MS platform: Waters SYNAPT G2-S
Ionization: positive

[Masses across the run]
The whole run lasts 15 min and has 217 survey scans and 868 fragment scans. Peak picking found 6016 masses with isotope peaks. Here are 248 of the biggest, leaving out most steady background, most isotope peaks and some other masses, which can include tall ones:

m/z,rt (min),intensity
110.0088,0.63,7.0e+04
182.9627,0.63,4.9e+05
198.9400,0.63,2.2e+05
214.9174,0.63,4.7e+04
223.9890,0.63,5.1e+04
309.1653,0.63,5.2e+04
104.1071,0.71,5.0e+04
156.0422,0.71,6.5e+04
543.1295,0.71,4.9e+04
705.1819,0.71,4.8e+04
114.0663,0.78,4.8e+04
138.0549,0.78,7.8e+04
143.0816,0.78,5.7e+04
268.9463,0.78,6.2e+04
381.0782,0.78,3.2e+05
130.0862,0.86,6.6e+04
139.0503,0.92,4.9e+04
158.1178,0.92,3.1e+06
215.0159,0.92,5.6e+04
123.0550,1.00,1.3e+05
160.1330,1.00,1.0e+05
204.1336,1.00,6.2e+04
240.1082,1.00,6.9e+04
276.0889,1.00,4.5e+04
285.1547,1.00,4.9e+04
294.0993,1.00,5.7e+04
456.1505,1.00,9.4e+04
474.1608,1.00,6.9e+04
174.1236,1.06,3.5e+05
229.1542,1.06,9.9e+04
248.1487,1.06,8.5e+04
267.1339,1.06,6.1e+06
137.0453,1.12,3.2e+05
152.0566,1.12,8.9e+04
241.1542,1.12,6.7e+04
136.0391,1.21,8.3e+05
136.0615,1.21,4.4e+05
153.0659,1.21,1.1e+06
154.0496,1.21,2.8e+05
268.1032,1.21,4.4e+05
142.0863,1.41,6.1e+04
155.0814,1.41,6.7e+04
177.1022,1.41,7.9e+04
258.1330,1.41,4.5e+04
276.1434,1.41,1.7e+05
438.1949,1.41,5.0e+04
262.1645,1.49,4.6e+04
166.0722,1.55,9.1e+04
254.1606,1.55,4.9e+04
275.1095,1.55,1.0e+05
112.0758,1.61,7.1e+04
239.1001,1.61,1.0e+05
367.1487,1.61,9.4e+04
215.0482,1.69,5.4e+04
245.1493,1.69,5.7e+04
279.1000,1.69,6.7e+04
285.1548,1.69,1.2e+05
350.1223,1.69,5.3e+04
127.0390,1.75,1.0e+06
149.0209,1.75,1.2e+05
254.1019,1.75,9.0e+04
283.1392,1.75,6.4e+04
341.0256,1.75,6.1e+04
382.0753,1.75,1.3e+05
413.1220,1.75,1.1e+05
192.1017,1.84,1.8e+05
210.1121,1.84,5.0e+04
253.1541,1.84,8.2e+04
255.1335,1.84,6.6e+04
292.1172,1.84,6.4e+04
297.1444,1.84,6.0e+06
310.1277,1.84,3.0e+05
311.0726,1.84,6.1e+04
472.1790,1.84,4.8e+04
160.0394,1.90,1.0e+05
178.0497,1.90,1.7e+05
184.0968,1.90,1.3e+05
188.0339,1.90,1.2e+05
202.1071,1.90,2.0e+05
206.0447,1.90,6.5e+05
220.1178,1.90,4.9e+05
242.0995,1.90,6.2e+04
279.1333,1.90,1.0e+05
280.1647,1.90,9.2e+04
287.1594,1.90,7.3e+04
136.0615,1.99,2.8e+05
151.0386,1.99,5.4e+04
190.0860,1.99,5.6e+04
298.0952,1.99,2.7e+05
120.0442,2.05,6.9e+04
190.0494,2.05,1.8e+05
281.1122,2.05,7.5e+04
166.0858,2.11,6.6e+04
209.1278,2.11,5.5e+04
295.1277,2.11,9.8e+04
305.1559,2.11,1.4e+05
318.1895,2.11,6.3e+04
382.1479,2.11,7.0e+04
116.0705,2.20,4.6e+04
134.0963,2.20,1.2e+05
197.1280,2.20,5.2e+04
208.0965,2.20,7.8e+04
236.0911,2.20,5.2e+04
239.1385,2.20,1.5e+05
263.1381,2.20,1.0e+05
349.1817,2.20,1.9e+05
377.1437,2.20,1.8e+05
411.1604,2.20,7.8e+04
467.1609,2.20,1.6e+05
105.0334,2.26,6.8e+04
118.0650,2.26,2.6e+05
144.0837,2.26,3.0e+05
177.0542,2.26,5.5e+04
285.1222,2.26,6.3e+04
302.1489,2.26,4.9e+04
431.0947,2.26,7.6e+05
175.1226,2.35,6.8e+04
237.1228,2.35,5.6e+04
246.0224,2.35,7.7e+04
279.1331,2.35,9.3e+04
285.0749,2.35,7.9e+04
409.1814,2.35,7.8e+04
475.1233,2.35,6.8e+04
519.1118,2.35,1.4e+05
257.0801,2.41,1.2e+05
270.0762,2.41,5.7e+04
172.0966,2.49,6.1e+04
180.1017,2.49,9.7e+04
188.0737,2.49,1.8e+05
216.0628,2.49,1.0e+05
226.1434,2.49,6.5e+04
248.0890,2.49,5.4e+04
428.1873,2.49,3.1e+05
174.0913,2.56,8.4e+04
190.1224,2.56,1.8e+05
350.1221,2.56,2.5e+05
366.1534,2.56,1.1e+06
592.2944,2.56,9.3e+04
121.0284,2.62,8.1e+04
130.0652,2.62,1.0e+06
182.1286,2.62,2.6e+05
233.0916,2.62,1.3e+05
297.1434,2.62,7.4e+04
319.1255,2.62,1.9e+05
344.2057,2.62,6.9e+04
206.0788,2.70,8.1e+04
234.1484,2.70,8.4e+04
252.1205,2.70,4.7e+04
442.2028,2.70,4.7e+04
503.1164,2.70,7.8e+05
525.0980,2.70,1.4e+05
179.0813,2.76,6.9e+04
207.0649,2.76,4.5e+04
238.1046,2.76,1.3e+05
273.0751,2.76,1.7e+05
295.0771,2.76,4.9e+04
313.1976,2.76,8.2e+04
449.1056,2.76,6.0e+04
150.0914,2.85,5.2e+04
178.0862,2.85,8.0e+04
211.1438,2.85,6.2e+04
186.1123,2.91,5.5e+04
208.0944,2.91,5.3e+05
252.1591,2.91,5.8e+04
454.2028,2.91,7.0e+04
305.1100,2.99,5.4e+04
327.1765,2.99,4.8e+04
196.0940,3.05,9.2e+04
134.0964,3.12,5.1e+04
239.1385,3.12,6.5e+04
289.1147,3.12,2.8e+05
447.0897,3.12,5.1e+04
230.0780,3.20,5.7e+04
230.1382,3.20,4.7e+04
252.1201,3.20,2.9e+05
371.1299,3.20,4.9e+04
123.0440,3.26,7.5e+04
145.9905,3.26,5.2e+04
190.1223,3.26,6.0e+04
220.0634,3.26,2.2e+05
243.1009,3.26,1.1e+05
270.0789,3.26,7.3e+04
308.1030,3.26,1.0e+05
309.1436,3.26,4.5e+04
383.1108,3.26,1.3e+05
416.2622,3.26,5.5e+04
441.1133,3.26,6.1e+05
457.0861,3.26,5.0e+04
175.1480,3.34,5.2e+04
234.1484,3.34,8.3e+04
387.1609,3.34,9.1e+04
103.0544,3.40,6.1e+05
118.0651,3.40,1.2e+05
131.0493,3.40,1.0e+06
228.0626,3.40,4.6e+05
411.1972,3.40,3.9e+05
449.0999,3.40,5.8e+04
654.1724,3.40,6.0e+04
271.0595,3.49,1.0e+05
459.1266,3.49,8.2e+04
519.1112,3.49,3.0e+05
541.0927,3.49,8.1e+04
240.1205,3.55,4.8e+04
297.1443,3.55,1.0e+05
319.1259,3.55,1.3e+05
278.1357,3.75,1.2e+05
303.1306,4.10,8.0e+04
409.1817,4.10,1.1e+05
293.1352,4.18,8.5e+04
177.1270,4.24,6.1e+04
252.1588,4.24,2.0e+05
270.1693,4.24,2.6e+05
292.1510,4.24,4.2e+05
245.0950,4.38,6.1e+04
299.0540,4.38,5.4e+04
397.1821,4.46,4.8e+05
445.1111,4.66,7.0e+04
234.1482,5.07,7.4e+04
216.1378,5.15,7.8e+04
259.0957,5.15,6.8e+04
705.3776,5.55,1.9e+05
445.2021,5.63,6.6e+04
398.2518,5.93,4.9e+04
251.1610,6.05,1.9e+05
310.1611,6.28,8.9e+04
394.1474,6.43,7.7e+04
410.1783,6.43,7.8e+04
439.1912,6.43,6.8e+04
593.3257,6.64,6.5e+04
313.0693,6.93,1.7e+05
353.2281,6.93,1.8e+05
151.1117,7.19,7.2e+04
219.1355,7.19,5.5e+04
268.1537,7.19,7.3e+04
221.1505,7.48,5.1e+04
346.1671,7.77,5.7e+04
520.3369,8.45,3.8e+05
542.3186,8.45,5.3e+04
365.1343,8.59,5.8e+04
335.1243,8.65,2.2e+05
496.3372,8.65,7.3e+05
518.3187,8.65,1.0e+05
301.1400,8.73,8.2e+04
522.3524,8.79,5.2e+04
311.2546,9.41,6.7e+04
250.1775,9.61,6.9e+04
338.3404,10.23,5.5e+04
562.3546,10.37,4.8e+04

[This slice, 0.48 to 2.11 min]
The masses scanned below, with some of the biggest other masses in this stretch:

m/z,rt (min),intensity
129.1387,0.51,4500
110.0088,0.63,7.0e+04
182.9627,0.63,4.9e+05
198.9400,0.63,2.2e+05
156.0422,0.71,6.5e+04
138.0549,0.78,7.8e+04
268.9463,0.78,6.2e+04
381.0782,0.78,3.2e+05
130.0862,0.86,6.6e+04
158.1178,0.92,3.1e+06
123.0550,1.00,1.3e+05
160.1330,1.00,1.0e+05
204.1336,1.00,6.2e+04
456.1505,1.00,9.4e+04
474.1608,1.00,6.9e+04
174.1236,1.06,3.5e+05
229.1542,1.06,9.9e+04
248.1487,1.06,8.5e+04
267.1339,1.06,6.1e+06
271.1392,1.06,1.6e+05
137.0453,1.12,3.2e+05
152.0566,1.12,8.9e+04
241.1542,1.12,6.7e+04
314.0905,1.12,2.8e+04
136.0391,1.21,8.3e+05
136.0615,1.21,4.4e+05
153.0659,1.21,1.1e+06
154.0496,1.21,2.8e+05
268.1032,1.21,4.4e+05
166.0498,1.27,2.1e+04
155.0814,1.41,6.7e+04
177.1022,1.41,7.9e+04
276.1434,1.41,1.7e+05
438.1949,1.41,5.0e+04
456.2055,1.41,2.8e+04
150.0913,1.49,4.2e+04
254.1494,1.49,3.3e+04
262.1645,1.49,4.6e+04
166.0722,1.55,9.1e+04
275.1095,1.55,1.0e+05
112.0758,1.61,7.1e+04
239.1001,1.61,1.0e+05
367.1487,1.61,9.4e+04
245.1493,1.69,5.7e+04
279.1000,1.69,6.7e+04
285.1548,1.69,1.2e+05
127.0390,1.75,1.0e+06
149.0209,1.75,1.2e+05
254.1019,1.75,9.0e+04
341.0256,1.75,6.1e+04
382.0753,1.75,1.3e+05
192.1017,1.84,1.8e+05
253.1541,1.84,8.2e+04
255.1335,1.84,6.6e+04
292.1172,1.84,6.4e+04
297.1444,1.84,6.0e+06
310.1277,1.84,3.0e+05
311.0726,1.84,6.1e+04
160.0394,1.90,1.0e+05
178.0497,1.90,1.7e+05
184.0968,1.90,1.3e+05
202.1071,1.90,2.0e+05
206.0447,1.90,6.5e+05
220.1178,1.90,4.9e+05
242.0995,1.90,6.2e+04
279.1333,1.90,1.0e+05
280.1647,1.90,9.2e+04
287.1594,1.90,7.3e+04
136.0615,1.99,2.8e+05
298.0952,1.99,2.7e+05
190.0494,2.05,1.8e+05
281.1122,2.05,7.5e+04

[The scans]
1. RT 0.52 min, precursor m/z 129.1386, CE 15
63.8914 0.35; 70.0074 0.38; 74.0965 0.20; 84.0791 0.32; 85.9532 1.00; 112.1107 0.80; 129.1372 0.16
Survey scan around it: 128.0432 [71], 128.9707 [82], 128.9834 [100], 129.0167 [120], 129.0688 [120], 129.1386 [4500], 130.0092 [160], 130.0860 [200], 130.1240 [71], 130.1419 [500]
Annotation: Composition C7H17N2+; not identified further. This scan alone may not settle the call. Much of the strong signal is not assigned to this ion.

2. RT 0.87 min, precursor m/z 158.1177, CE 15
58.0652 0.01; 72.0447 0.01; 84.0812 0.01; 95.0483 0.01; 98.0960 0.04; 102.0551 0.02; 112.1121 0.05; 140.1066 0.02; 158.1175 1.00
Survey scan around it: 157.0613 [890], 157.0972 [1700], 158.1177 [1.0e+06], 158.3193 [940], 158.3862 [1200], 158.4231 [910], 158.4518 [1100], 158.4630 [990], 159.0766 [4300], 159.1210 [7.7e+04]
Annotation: Ion C8H16NO2+, likely [M+H]+ of C8H15NO2; structure open. Confidence 0.78.
Peaks:
- 58.0652 = C3H8N+ (loss of C5H8O2)
- 72.0447 = C3H6NO+ (loss of C5H10O)
- 84.0812 = C5H10N+ (loss of C3H6O2)
- 95.0483 = C6H7O+
- 98.0960 = C6H12N+ (loss of C2H4O2)
- 102.0551 = C4H8NO2+ (loss of C4H8)
- 112.1121 = C7H14N+ (loss of CH2O2)
- 140.1066 = C8H14NO+ (loss of H2O)
- 158.1175 = precursor

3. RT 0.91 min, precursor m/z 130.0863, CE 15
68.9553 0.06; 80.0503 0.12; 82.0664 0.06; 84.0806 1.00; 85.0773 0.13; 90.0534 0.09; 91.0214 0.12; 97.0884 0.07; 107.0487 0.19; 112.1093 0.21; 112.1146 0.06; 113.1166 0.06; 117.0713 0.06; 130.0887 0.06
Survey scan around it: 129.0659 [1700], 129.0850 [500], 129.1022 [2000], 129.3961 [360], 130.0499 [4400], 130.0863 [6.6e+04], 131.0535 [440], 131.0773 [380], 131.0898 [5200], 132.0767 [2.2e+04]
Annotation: Ion C6H12NO2+, likely [M+H]+ of C6H11NO2; structure open. Confidence 0.93. Class: Carboxylic acids and derivatives.
Peaks:
- 80.0503 = C5H6N+
- 84.0806 = C5H10N+ (loss of CH2O2)
Candidates for C6H11NO2 [M+H]+, with the chance of each:
- Pipecolic acid, O=C(O)C1CCCCN1, p=0.16
- cycloleucine, NC1(C(=O)O)CCCC1, p=0.04
- other, p=0.80

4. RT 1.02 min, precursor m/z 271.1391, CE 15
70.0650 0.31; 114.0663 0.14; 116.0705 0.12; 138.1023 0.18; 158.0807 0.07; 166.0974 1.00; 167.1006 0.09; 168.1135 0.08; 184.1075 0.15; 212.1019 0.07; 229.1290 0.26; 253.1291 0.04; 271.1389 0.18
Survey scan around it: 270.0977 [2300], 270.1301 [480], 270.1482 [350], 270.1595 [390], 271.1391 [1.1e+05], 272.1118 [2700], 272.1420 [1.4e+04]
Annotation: Ion C11H19N4O4+, likely [M+H]+ of C11H18N4O4; structure open. Confidence 0.97. Class: Carboxylic acids and derivatives.
Peaks:
- 70.0650 = C4H8N+
- 114.0663 = C4H8N3O+ (loss of C7H11NO3)
- 116.0705 = C5H10NO2+ (loss of C6H9N3O2)
- 138.1023 = C7H12N3+ (loss of C4H7NO4)
- 158.0807 = C7H12NO3+ (loss of C4H7N3O)
- 166.0974 = C8H12N3O+ (loss of C3H7NO3)
- 168.1135 = C8H14N3O+ (loss of C3H5NO3)
- 184.1075 = C8H14N3O2+ (loss of C3H5NO2)
- 212.1019 = C9H14N3O3+ (loss of C2H5NO)
- 229.1290 = C9H17N4O3+ (loss of C2H2O)
- 253.1291 = C11H17N4O3+ (loss of H2O)
- 271.1389 = precursor
Candidates for C11H18N4O4 [M+H]+, with the chance of each:
- CC(=O)NC(CCCN=C1NC(=O)C(C)N1)C(=O)O (in silico), p=0.20
- other, p=0.80

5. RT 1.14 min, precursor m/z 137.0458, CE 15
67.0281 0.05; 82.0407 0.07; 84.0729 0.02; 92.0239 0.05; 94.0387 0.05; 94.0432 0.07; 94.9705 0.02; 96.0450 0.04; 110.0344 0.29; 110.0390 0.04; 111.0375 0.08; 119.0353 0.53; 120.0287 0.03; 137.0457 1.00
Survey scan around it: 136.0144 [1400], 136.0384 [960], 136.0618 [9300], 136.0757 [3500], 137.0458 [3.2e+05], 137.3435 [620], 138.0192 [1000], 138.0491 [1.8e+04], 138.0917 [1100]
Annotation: Ion C5H5N4O+, likely [M+H]+ of C5H4N4O; structure open. Confidence 0.90.
Peaks:
- 67.0281 = C3H3N2+ (loss of C2H2N2O)
- 82.0407 = C3H4N3+ (loss of C2HNO)
- 92.0239 = C4H2N3+ (loss of CH3NO)
- 110.0344 = C4H4N3O+ (loss of HCN)
- 119.0353 = C5H3N4+ (loss of H2O)
- 137.0457 = precursor
Candidates for C5H4N4O [M+H]+, with the chance of each:
- Hypoxanthine, Oc1ncnc2nc[nH]c12, p=0.07
- Allopurinol, Oc1ncnc2n[nH]cc12, p=0.06
- 3,4-dihydroimidazo[4,5-b]pyrazin-5-one, O=c1cnc2nc[nH]c2[nH]1, p=0.03
- other, p=0.84

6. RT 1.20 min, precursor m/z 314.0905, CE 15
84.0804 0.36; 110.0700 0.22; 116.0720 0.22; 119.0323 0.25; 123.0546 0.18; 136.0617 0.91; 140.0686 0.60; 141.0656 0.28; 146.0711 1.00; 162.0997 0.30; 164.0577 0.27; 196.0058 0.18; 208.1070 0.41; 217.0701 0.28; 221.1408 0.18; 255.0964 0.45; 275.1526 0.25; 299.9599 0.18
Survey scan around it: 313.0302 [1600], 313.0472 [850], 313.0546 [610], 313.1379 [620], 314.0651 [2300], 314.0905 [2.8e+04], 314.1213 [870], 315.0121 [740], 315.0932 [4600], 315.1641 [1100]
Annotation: Candidate ion formulas, none certain: C11H16N5O4S+ 0.50. If right, neutral C11H15N5O4S, [M+H]+. If C11H16N5O4S+: peaks explained: 208.1070 C10H14N3O2+, 196.0058 C8H6NO3S+, 146.0711 C8H8N3+, 141.0656 C6H9N2O2+, 136.0617 C5H6N5+, 123.0546 C6H7N2O+, 84.0804 C5H10N+.

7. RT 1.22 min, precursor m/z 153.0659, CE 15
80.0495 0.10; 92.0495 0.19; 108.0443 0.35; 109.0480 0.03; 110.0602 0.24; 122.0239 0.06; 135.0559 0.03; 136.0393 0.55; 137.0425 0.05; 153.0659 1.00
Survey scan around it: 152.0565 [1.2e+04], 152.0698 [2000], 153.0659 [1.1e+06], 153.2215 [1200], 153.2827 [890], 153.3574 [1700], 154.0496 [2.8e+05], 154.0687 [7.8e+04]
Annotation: N1-Methyl-2-pyridone-5-carboxamide, Cn1cc(C(N)=O)ccc1=O; C7H8N2O2, [M+H]+. No standard was run. Confidence 0.96. Class: Pyridines and derivatives.
Peaks:
- 80.0495 = C5H6N+ (loss of C2H3NO2)
- 92.0495 = C6H6N+ (loss of CH3NO2)
- 108.0443 = C6H6NO+ (loss of CH3NO)
- 110.0602 = C6H8NO+ (loss of HNCO)
- 122.0239 = C6H4NO2+ (loss of CH5N)
- 135.0559 = C7H7N2O+ (loss of H2O)
- 136.0393 = C7H6NO2+ (loss of NH3)
- 153.0659 = precursor
Candidates for C7H8N2O2 [M+H]+, with the chance of each:
- N1-Methyl-2-pyridone-5-carboxamide, Cn1cc(C(N)=O)ccc1=O, p=0.96
- other, p=0.04

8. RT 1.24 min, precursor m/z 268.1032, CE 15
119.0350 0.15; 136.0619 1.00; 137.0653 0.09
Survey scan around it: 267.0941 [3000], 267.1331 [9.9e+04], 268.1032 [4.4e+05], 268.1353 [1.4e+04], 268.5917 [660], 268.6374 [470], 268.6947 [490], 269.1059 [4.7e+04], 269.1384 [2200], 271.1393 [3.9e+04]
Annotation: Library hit: Adenosine; C10H13N5O4; [M+H]+; Nc1ncnc2c1ncn2C1OC(CO)C(O)C1O.
Peaks:
- 119.0350 = C5H3N4+ (loss of C5H11NO4)
- 136.0619 = C5H6N5+ protonated adenine

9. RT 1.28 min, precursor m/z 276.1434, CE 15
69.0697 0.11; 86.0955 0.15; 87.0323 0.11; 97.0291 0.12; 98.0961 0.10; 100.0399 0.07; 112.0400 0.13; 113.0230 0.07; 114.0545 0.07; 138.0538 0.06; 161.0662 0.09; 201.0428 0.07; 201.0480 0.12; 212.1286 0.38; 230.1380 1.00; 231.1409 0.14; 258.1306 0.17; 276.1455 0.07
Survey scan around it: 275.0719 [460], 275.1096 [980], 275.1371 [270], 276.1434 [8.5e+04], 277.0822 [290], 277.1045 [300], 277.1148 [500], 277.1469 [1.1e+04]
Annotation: Composition C12H22NO6+; not identified further. Confidence 0.93.
Peaks:
- 69.0697 = C5H9+
- 86.0955 = C5H12N+ (loss of C7H10O6)
- 97.0291 = C5H5O2+ (loss of C7H17NO4)
- 98.0961 = C6H12N+ (loss of C6H10O6)
- 100.0399 = C4H6NO2+ (loss of C8H16O4)
- 112.0400 = C5H6NO2+ (loss of C7H16O4)
- 113.0230 = C5H5O3+ (loss of C7H17NO3)
- 114.0545 = C5H8NO2+ (loss of C7H14O4)
- 138.0538 = C7H8NO2+
- 212.1286 = C11H18NO3+ (loss of CH2O2 + H2O)
- 230.1380 = C11H20NO4+ (loss of CH2O2)
- 276.1455 = precursor

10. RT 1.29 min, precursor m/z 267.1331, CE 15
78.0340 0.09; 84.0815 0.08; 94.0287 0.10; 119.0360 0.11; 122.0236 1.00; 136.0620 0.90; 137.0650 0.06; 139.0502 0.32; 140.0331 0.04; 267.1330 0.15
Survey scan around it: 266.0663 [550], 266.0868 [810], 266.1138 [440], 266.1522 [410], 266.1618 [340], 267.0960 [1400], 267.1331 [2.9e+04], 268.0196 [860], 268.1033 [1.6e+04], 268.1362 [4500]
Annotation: Ion formula probably C13H19N2O4+. This spectrum alone may not be enough to confirm it. Confidence 0.70.
Peaks:
- 78.0340 = C5H4N+ (loss of C8H15NO4)
- 84.0815 = C5H10N+ (loss of C8H9NO4)
- 94.0287 = C5H4NO+ (loss of C8H15NO3)
- 119.0360 = C7H5NO+•
- 122.0236 = C6H4NO2+ (loss of C7H15NO2)
- 136.0620 = C7H8N2O+•
- 139.0502 = C6H7N2O2+ (loss of C7H12O2)
- 140.0331 = C6H6NO3+ (loss of C7H13NO)
- 267.1330 = precursor

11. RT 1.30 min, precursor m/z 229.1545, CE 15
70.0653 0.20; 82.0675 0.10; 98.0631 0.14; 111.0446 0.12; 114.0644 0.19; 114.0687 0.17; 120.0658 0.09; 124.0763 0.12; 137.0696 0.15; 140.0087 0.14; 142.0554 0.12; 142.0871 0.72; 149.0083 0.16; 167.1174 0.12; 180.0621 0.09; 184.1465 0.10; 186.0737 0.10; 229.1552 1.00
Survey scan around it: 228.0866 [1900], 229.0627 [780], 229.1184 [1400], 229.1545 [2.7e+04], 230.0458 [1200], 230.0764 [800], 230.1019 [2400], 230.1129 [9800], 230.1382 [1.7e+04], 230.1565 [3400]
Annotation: Composition C11H21N2O3+; not identified further. This scan alone may not settle the call.

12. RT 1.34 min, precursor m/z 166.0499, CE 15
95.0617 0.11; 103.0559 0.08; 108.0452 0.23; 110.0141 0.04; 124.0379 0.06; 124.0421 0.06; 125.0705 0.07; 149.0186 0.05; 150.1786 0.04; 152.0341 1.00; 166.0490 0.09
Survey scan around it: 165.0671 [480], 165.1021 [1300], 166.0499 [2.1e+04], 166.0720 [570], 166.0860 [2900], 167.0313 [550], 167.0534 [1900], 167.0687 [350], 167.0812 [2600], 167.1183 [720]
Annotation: Ion formula probably C8H8NO3+. This scan alone may not settle the call. Confidence 0.81.
Peaks:
- 108.0452 = C6H6NO+ (loss of C2H2O2)
- 152.0341 = C7H6NO3+ (loss of CH2)
- 166.0490 = precursor
Candidates for C8H7NO3 [M+H]+, with the chance of each:
- methyl 6-formylpyridine-2-carboxylate, COC(=O)c1cccc(C=O)n1, p=0.11
- 4-methoxyfuro[3,2-c]pyridin-3-one, COc1nccc2c1C(=O)CO2, p=0.09
- 5-acetyl-6-iminocyclohex-2-ene-1,4-dione, CC(=O)C1C(=N)C(=O)C=CC1=O, p=0.04
- other, p=0.76

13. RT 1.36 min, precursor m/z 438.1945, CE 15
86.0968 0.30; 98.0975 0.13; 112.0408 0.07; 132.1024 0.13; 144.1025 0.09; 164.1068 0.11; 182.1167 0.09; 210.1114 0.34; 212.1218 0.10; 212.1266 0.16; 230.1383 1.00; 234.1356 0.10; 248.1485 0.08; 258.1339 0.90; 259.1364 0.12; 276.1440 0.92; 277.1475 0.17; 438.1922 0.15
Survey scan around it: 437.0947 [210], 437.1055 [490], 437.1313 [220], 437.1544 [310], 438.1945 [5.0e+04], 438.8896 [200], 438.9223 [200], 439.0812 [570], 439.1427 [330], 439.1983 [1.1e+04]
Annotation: Composition C18H32NO11+; not identified further. Confidence 0.92.
Peaks:
- 86.0968 = C5H12N+
- 132.1024 = C6H14NO2+
- 144.1025 = C7H14NO2+
- 164.1068 = C10H14NO+
- 182.1167 = C10H16NO2+
- 210.1114 = C11H16NO3+
- 212.1266 = C11H18NO3+
- 230.1383 = C11H20NO4+
- 248.1485 = C11H22NO5+ (loss of C7H10O6)
- 258.1339 = C12H20NO5+ (loss of C6H12O6)
- 276.1440 = C12H22NO6+ (loss of C6H10O5)
- 438.1922 = precursor
Candidates for C18H33NO12 [M+H-H2O]+, with the chance of each:
- CC(C)CC(NCC1(O)OC(CO)C(OC2OC(CO)C(O)C(O)C2O)C1O)C(=O)O, p=0.10
- CC(C)CC(NCC1(O)OCC(O)C(OC2OC(CO)C(O)C(O)C2O)C1O)C(=O)O, p=0.04
- other, p=0.86

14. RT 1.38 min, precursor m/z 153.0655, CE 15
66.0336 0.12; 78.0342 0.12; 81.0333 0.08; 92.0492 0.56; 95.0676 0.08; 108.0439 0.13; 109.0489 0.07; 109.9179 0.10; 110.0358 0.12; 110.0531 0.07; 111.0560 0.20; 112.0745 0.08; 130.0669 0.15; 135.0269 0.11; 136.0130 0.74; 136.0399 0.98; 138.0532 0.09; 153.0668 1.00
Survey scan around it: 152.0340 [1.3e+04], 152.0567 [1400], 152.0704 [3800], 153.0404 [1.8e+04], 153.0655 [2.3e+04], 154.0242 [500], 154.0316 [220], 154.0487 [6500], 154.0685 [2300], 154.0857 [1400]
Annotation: Composition C7H9N2O2+; not identified further. Confidence 1.00.
Peaks:
- 66.0336 = C4H4N+ (loss of C3H5NO2)
- 78.0342 = C5H4N+ (loss of C2H5NO2)
- 81.0333 = C5H5O+ (loss of C2H4N2O)
- 92.0492 = C6H6N+ (loss of CH3NO2)
- 108.0439 = C6H6NO+ (loss of CH3NO)
- 110.0358 = C6H6O2+•
- 111.0560 = C5H7N2O+ (loss of C2H2O)
- 136.0399 = C7H6NO2+ (loss of NH3)
- 153.0668 = precursor
Candidates for C7H8N2O2 [M+H]+, with the chance of each:
- N1-Methyl-4-pyridone-3-carboxamide, Cn1ccc(=O)c(C(N)=O)c1, p=0.10
- other, p=0.90

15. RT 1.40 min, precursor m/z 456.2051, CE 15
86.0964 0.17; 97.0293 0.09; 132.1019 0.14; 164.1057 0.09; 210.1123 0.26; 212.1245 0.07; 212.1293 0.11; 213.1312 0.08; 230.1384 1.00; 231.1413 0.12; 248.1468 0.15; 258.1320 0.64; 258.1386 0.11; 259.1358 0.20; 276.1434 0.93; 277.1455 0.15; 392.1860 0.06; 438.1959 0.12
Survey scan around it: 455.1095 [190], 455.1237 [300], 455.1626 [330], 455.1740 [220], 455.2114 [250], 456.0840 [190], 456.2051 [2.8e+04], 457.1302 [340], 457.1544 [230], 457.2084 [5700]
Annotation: Ion C18H34NO12+, likely [M+H]+ of C18H33NO12; structure open. Confidence 0.96.
Peaks:
- 86.0964 = C5H12N+
- 97.0293 = C5H5O2+
- 132.1019 = C6H14NO2+
- 210.1123 = C11H16NO3+
- 230.1384 = C11H20NO4+
- 258.1320 = C12H20NO5+ (loss of C6H14O7)
- 276.1434 = C12H22NO6+ (loss of C6H12O6)
- 438.1959 = C18H32NO11+ (loss of H2O)
Candidates for C18H33NO12 [M+H]+, with the chance of each:
- CC(C)CC(NCC1(O)OCC(O)C(OC2OC(CO)C(O)C(O)C2O)C1O)C(=O)O, p=0.23
- CC(C)CC(NCC1(O)OC(CO)C(OC2OC(CO)C(O)C(O)C2O)C1O)C(=O)O, p=0.13
- other, p=0.64

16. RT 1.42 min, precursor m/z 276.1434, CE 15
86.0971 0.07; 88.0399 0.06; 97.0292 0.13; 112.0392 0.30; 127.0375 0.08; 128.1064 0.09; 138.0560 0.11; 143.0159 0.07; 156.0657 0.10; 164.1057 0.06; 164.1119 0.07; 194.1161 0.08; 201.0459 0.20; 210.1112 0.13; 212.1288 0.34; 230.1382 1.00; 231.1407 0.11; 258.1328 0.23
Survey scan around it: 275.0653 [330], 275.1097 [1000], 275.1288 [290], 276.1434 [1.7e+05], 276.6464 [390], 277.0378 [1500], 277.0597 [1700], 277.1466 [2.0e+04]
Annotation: Composition C12H22NO6+; not identified further. Confidence 1.00. Class: Carboxylic acids and derivatives.
Peaks:
- 86.0971 = C5H12N+ (loss of C7H10O6)
- 88.0399 = C3H6NO2+ (loss of C9H16O4)
- 97.0292 = C5H5O2+ (loss of C7H17NO4)
- 112.0392 = C5H6NO2+ (loss of C7H16O4)
- 128.1064 = C7H14NO+ (loss of C5H8O5)
- 156.0657 = C7H10NO3+ (loss of C5H12O3)
- 164.1057 = C10H14NO+
- 194.1161 = C11H16NO2+
- 210.1112 = C11H16NO3+
- 212.1288 = C11H18NO3+ (loss of CH2O2 + H2O)
- 230.1382 = C11H20NO4+ (loss of CH2O2)
- 258.1328 = C12H20NO5+ (loss of H2O)

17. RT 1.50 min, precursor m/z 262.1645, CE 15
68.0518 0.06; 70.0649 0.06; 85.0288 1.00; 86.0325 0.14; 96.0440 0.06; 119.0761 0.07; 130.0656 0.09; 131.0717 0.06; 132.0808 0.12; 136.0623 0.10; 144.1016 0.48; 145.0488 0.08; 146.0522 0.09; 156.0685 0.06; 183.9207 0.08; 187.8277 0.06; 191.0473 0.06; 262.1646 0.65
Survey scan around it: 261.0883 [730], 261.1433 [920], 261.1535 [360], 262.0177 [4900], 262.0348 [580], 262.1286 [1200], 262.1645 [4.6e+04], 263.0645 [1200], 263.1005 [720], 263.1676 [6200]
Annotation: [M+H]+ of CAR 5:0;O, C12H23NO5 (rule-based lipid annotation).
Peaks:
- 70.0649 = C4H8N+ (loss of C8H16O5)
- 85.0288 = C4H5O2+ (loss of C8H19NO3)
- 96.0440 = C5H6NO+
- 130.0656 = C9H8N+
- 132.0808 = C9H10N+
- 144.1016 = C7H14NO2+ (loss of C5H10O3)
- 145.0488 = C6H9O4+ (loss of C6H15NO)
- 262.1646 = precursor

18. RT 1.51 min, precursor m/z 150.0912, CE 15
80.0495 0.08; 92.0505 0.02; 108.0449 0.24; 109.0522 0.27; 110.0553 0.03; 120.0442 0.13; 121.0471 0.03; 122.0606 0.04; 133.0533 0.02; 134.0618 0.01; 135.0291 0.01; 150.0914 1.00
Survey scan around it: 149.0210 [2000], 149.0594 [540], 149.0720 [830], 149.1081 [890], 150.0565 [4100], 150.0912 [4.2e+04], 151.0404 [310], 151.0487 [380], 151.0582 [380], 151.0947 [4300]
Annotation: Composition C9H12NO+; not identified further. Confidence 0.99.
Peaks:
- 80.0495 = C5H6N+ (loss of C4H6O)
- 108.0449 = C6H6NO+ (loss of C3H6)
- 109.0522 = C6H7NO+•
- 120.0442 = C7H6NO+ (loss of C2H6)
- 122.0606 = C7H8NO+ (loss of C2H4)
- 150.0914 = precursor

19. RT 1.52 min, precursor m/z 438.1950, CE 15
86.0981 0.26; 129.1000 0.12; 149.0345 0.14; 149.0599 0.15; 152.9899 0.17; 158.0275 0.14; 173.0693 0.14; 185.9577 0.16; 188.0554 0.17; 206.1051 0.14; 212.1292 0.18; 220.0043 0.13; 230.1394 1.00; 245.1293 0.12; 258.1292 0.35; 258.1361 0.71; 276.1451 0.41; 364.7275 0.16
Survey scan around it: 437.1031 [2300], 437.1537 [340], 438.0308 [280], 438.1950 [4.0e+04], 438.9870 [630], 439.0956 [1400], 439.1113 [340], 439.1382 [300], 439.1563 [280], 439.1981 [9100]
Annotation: Elutes with scan 15, and the two masses fit one molecule, C18H33NO12, as [M+H]+ there and [M+H-H2O]+ here. That would make the ion C18H32NO11+.

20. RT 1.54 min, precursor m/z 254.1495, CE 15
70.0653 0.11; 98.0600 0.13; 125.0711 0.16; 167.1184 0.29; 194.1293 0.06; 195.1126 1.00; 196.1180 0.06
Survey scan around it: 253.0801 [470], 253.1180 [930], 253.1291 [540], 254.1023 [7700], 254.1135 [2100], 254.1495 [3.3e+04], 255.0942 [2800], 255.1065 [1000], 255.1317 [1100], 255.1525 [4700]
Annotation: Ion C12H20N3O3+, likely [M+H]+ of C12H19N3O3; structure open. Confidence 0.94. Class: Carboxylic acids and derivatives.
Peaks:
- 70.0653 = C4H8N+ (loss of C8H12N2O3)
- 98.0600 = C5H8NO+ (loss of C7H12N2O2)
- 125.0711 = C6H9N2O+ (loss of C6H11NO2)
- 167.1184 = C9H15N2O+ (loss of C3H5NO2)
- 194.1293 = C10H16N3O+ (loss of C2H4O2)
- 195.1126 = C10H15N2O2+ (loss of C2H5NO)
Candidates for C12H19N3O3 [M+H]+, with the chance of each:
- CC(=O)NCCCC1NC(=O)C2CCCN2C1=O (in silico), p=0.22
- other, p=0.78

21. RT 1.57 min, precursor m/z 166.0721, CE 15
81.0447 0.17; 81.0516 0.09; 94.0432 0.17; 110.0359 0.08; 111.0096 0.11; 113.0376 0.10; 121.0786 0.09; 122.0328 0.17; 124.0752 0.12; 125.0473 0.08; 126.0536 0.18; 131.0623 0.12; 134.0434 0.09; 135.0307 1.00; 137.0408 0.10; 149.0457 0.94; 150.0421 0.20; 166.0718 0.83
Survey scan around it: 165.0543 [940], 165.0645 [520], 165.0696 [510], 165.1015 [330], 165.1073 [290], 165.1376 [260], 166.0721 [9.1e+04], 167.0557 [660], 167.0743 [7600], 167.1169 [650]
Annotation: Ion C6H8N5O+, likely [M+H]+ of C6H7N5O; structure open. Confidence 0.82.
Peaks:
- 81.0447 = C4H5N2+ (loss of C2H3N3O)
- 124.0752 = C5H8N4+•
- 126.0536 = C4H6N4O+•
- 135.0307 = C5H3N4O+ (loss of CH5N)
- 149.0457 = C6H5N4O+ (loss of NH3)
- 166.0718 = precursor

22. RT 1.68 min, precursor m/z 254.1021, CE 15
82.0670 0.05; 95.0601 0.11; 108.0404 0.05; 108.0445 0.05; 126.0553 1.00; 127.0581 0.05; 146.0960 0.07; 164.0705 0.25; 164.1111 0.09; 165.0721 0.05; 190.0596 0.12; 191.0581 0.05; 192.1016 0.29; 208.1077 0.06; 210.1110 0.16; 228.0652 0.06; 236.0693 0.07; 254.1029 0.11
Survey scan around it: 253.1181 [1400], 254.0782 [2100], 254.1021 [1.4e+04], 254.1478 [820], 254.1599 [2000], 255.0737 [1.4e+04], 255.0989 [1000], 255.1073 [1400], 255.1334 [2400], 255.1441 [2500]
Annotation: Candidate ion formulas, none certain: C12H16NO5+ 0.55. If C12H16NO5+: fragment formulas: 210.1110 C11H16NO3+, 192.1016 C11H14NO2+, 164.0705 C9H10NO2+, 146.0960 C10H12N+, 126.0553 C6H8NO2+, 108.0445 C6H6NO+.

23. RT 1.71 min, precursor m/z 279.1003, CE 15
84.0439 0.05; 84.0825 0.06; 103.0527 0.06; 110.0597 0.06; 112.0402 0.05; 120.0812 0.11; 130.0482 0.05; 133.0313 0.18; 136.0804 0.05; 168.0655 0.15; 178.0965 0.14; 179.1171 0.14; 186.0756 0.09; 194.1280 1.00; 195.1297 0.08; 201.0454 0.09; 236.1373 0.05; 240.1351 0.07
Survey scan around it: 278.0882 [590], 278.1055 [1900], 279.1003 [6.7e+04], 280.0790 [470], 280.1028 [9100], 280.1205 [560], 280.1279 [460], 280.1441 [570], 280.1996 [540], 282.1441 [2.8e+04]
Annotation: Ion formula probably C10H19N2O5S+. This spectrum alone may not be enough to confirm it.

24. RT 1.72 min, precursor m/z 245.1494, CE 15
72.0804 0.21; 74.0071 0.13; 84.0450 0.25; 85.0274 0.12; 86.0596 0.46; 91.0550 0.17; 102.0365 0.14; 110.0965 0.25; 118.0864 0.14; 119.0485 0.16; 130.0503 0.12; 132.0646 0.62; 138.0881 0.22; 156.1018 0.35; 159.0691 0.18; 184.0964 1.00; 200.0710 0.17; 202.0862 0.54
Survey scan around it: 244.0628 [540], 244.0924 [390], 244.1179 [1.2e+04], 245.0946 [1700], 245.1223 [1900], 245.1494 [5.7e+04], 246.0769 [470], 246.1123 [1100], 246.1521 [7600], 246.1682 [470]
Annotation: Ion C11H21N2O4+, likely [M+H]+ of C11H20N2O4; structure open. Confidence 0.79. Class: Carboxylic acids and derivatives. This scan alone may not settle the call.
Peaks:
- 72.0804 = C4H10N+ (loss of C7H11NO4)
- 84.0450 = C4H6NO+ (loss of C7H15NO3)
- 85.0274 = C4H5O2+ (loss of C7H16N2O2)
- 86.0596 = C4H8NO+ (loss of C7H13NO3)
- 91.0550 = C7H7+
- 110.0965 = C7H12N+ (loss of C4H9NO4)
- 118.0864 = C5H12NO2+ (loss of C6H9NO2)
- 119.0485 = C8H7O+
- 130.0503 = C5H8NO3+ (loss of C6H13NO)
- 132.0646 = C5H10NO3+ (loss of C6H11NO)
- 156.1018 = C8H14NO2+ (loss of C3H7NO2)
- 184.0964 = C9H14NO3+ (loss of C2H7NO)
Candidates for C11H20N2O4 [M+H]+, with the chance of each:
- isoleucyl-hydroxyproline, CCC(C)C(N)C(=O)N1CC(O)CC1C(=O)O, p=0.15
- CC(C)CC(N)C(=O)N1CC(O)CC1C(=O)O, p=0.09
- hydroxyprolyl-l-leucine, CC(C)CC(NC(=O)C1CC(O)CN1)C(=O)O, p=0.03
- other, p=0.73

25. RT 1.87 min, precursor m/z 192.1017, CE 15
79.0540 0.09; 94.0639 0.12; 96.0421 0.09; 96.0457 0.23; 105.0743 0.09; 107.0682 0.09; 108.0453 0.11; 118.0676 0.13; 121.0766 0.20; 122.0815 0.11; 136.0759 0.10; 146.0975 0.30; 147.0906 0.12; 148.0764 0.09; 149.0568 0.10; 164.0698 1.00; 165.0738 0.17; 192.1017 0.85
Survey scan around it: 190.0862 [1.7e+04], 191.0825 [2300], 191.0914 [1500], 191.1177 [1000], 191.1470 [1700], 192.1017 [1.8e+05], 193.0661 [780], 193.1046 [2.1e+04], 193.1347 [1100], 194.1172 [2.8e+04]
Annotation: Composition C11H14NO2+; not identified further.

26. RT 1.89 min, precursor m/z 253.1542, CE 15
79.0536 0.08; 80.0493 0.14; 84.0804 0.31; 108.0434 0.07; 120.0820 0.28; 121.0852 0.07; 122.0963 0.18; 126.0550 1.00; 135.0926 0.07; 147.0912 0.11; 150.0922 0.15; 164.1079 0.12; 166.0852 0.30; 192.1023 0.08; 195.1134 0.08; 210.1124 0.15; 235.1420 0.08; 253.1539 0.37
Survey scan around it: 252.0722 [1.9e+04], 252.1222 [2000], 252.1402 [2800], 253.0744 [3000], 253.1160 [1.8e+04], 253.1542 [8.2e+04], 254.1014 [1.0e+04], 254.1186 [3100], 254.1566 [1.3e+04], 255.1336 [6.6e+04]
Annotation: Ion formula probably C13H21N2O3+. Confidence 0.51.
Peaks:
- 79.0536 = C6H7+ (loss of C7H14N2O3)
- 80.0493 = C5H6N+ (loss of C8H15NO3)
- 84.0804 = C5H10N+ (loss of C8H11NO3)
- 108.0434 = C6H6NO+ (loss of C7H15NO2)
- 122.0963 = C8H12N+ (loss of C5H9NO3)
- 126.0550 = C6H8NO2+ (loss of C7H13NO)
- 135.0926 = C8H11N2+ (loss of C5H10O3)
- 147.0912 = C9H11N2+ (loss of C4H10O3)
- 150.0922 = C9H12NO+ (loss of C4H9NO2)
- 166.0852 = C9H12NO2+ (loss of C4H9NO)
- 192.1023 = C11H14NO2+ (loss of C2H7NO)
- 195.1134 = C10H15N2O2+ (loss of C3H6O)
- 210.1124 = C11H16NO3+ (loss of C2H5N)
- 253.1539 = precursor

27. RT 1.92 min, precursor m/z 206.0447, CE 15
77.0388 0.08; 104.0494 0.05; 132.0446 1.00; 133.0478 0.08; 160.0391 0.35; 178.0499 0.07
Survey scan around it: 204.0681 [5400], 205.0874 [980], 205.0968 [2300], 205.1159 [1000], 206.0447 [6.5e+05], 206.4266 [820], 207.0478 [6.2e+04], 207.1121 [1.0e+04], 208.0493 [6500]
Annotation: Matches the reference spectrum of xanthurenic acid. Formula C10H7NO4, ion [M+H]+, structure O=C(O)c1cc(O)c2cccc(O)c2n1. Compound class: Quinolines and derivatives.
Peaks:
- 104.0494 = C7H6N+ (loss of C3H2O4)
- 132.0446 = C8H6NO+ (loss of C2H2O3)
- 160.0391 = C9H6NO2+ (loss of CH2O2)
- 178.0499 = C9H8NO3+ (loss of CO)

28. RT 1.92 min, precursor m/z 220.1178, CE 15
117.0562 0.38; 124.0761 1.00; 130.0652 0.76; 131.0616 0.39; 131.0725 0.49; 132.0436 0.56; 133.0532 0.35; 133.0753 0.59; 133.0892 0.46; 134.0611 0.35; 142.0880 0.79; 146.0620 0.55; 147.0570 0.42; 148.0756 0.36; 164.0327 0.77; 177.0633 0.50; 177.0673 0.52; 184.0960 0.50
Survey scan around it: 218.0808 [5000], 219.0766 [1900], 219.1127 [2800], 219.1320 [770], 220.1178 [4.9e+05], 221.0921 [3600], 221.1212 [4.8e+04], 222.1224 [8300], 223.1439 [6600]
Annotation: Composition C9H18NO5+; not identified further. This scan alone may not settle the call.

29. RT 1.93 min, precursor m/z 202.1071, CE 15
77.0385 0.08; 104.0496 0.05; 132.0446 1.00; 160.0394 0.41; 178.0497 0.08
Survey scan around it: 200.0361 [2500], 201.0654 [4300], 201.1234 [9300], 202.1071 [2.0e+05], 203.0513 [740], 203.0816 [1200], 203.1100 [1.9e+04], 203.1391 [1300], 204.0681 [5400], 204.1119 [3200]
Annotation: Appears at about the same time as scan 28, and the two masses fit one molecule, C9H17NO5, as [M+H]+ there and [M+H-H2O]+ here. Without that clue: No annotation.

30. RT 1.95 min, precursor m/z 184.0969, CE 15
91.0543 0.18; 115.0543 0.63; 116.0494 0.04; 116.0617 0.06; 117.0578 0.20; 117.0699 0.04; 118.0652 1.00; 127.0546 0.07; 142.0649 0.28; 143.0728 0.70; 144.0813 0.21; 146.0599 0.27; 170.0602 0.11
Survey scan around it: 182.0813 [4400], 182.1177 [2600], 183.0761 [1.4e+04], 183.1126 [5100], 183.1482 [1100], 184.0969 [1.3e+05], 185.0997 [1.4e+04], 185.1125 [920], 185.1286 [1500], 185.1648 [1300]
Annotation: Elutes with scan 28, which has this ion among its fragments, so it may be a piece broken off in the ion source. From this scan alone: Fragments with one fitting formula: 118.0652 C8H8N+, 91.0543 C7H7+.

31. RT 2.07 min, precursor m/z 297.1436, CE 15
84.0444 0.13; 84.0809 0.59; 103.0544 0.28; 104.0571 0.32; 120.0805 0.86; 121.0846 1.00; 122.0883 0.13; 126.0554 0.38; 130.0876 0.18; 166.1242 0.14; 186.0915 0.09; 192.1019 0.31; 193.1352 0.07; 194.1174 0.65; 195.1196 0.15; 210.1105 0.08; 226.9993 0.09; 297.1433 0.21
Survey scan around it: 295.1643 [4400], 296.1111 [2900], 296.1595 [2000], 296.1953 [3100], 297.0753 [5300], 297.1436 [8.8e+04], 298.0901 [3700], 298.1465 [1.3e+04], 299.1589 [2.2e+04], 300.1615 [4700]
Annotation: Ion formula probably C14H21N2O5+. Confidence 0.51.
Peaks:
- 84.0444 = C4H6NO+
- 84.0809 = C5H10N+
- 103.0544 = C8H7+ (loss of C6H14N2O5)
- 120.0805 = C8H10N+ (loss of C6H11NO5)
- 126.0554 = C6H8NO2+ (loss of C8H13NO3)
- 186.0915 = C12H12NO+
- 192.1019 = C11H14NO2+ (loss of C3H7NO3)
- 194.1174 = C11H16NO2+ (loss of C3H5NO3)
- 297.1433 = precursor

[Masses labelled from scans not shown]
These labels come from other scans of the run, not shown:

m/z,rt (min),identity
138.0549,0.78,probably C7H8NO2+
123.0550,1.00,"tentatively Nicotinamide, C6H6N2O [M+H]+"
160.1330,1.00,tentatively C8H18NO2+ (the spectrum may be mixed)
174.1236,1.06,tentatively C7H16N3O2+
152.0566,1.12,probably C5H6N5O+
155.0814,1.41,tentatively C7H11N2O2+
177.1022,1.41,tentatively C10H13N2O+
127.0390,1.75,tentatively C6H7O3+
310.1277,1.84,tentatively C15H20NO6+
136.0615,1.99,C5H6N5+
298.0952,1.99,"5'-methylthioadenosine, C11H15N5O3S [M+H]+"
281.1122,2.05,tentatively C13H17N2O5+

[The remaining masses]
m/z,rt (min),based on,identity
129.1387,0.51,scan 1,probably C7H17N2+ (the spectrum may be mixed)
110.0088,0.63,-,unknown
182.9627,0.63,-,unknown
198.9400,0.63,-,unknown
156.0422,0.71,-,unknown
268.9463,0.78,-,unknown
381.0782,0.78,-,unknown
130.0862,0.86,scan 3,probably C6H11NO2 [M+H]+
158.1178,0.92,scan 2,probably C8H15NO2 [M+H]+
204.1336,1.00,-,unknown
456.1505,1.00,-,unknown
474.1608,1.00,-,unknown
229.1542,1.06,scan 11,probably C11H21N2O3+
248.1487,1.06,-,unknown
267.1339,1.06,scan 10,tentatively C13H19N2O4+
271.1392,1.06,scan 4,probably C11H18N4O4 [M+H]+
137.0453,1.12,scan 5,probably C5H4N4O [M+H]+
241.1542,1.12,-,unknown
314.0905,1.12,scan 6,unknown
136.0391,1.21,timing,probably [M+H-NH3]+ of the molecule that gives 153.0659 (N1-Methyl-2-pyridone-5-carboxamide)
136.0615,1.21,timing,probably an in-source fragment of the molecule that gives 268.1032 (putatively Adenosine)
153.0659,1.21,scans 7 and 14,"N1-Methyl-2-pyridone-5-carboxamide, C7H8N2O2 [M+H]+"
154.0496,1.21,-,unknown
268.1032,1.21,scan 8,"putatively Adenosine, C10H13N5O4 [M+H]+"
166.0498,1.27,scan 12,tentatively C8H8NO3+
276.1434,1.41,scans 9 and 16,C12H22NO6+
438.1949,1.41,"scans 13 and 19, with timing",probably [M+H-H2O]+ of the molecule that gives 456.2055 (C18H33NO12)
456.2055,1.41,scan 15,probably C18H33NO12 [M+H]+
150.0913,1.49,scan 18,C9H12NO+
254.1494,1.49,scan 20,probably C12H19N3O3 [M+H]+
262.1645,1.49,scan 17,"CAR 5:0;O, C12H23NO5 [M+H]+"
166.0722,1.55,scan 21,probably C6H7N5O [M+H]+
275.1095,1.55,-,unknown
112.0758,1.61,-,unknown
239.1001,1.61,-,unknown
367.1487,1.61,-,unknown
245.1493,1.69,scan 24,probably C11H20N2O4 [M+H]+
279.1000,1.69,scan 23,tentatively C10H19N2O5S+
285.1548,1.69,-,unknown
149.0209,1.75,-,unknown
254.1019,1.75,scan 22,unknown
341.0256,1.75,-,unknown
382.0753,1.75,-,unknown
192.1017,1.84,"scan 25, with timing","C11H14NO2+, probably an in-source fragment of the molecule that gives 297.1444 (tentatively C14H21N2O5+)"
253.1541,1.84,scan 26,tentatively C13H21N2O3+
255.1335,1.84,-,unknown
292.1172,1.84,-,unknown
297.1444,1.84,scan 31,tentatively C14H21N2O5+
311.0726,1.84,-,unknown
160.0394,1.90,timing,probably an in-source fragment of the molecule that gives 206.0447 (putatively xanthurenic acid)
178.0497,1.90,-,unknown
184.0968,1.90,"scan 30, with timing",probably an in-source fragment of the molecule that gives 220.1178 (C9H17NO5)
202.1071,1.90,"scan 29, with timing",probably [M+H-H2O]+ of the molecule that gives 220.1178 (C9H17NO5)
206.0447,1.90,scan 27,"putatively xanthurenic acid, C10H7NO4 [M+H]+"
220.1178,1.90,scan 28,"probably C9H18NO5+, which with 242.0995, 202.1071 and 184.0968 fits [M+H]+ of C9H17NO5"
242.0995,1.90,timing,probably [M+Na]+ of the molecule that gives 220.1178 (C9H17NO5)
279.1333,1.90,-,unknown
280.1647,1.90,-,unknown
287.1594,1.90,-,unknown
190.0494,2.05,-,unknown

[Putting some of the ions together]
- At 1.21 min, 2 masses probably come from one molecule, N1-Methyl-2-pyridone-5-carboxamide (C7H8N2O2): 153.0659 [M+H]+ and 136.0391 [M+H-NH3]+.
- At 1.21 min, 2 masses probably come from one molecule, putatively Adenosine (C10H13N5O4): 268.1032 [M+H]+ and 136.0615 fragment.
- At 1.41 min, 2 masses probably come from one molecule, C18H33NO12: 456.2055 [M+H]+ and 438.1949 [M+H-H2O]+.
- At 1.90 min, 2 masses probably come from one molecule, putatively xanthurenic acid (C10H7NO4): 206.0447 [M+H]+ and 160.0394 fragment.
- At 1.90 min, 4 masses probably come from one molecule, C9H17NO5: 220.1178 [M+H]+, 242.0995 [M+Na]+, 202.1071 [M+H-H2O]+ and 184.0968 fragment.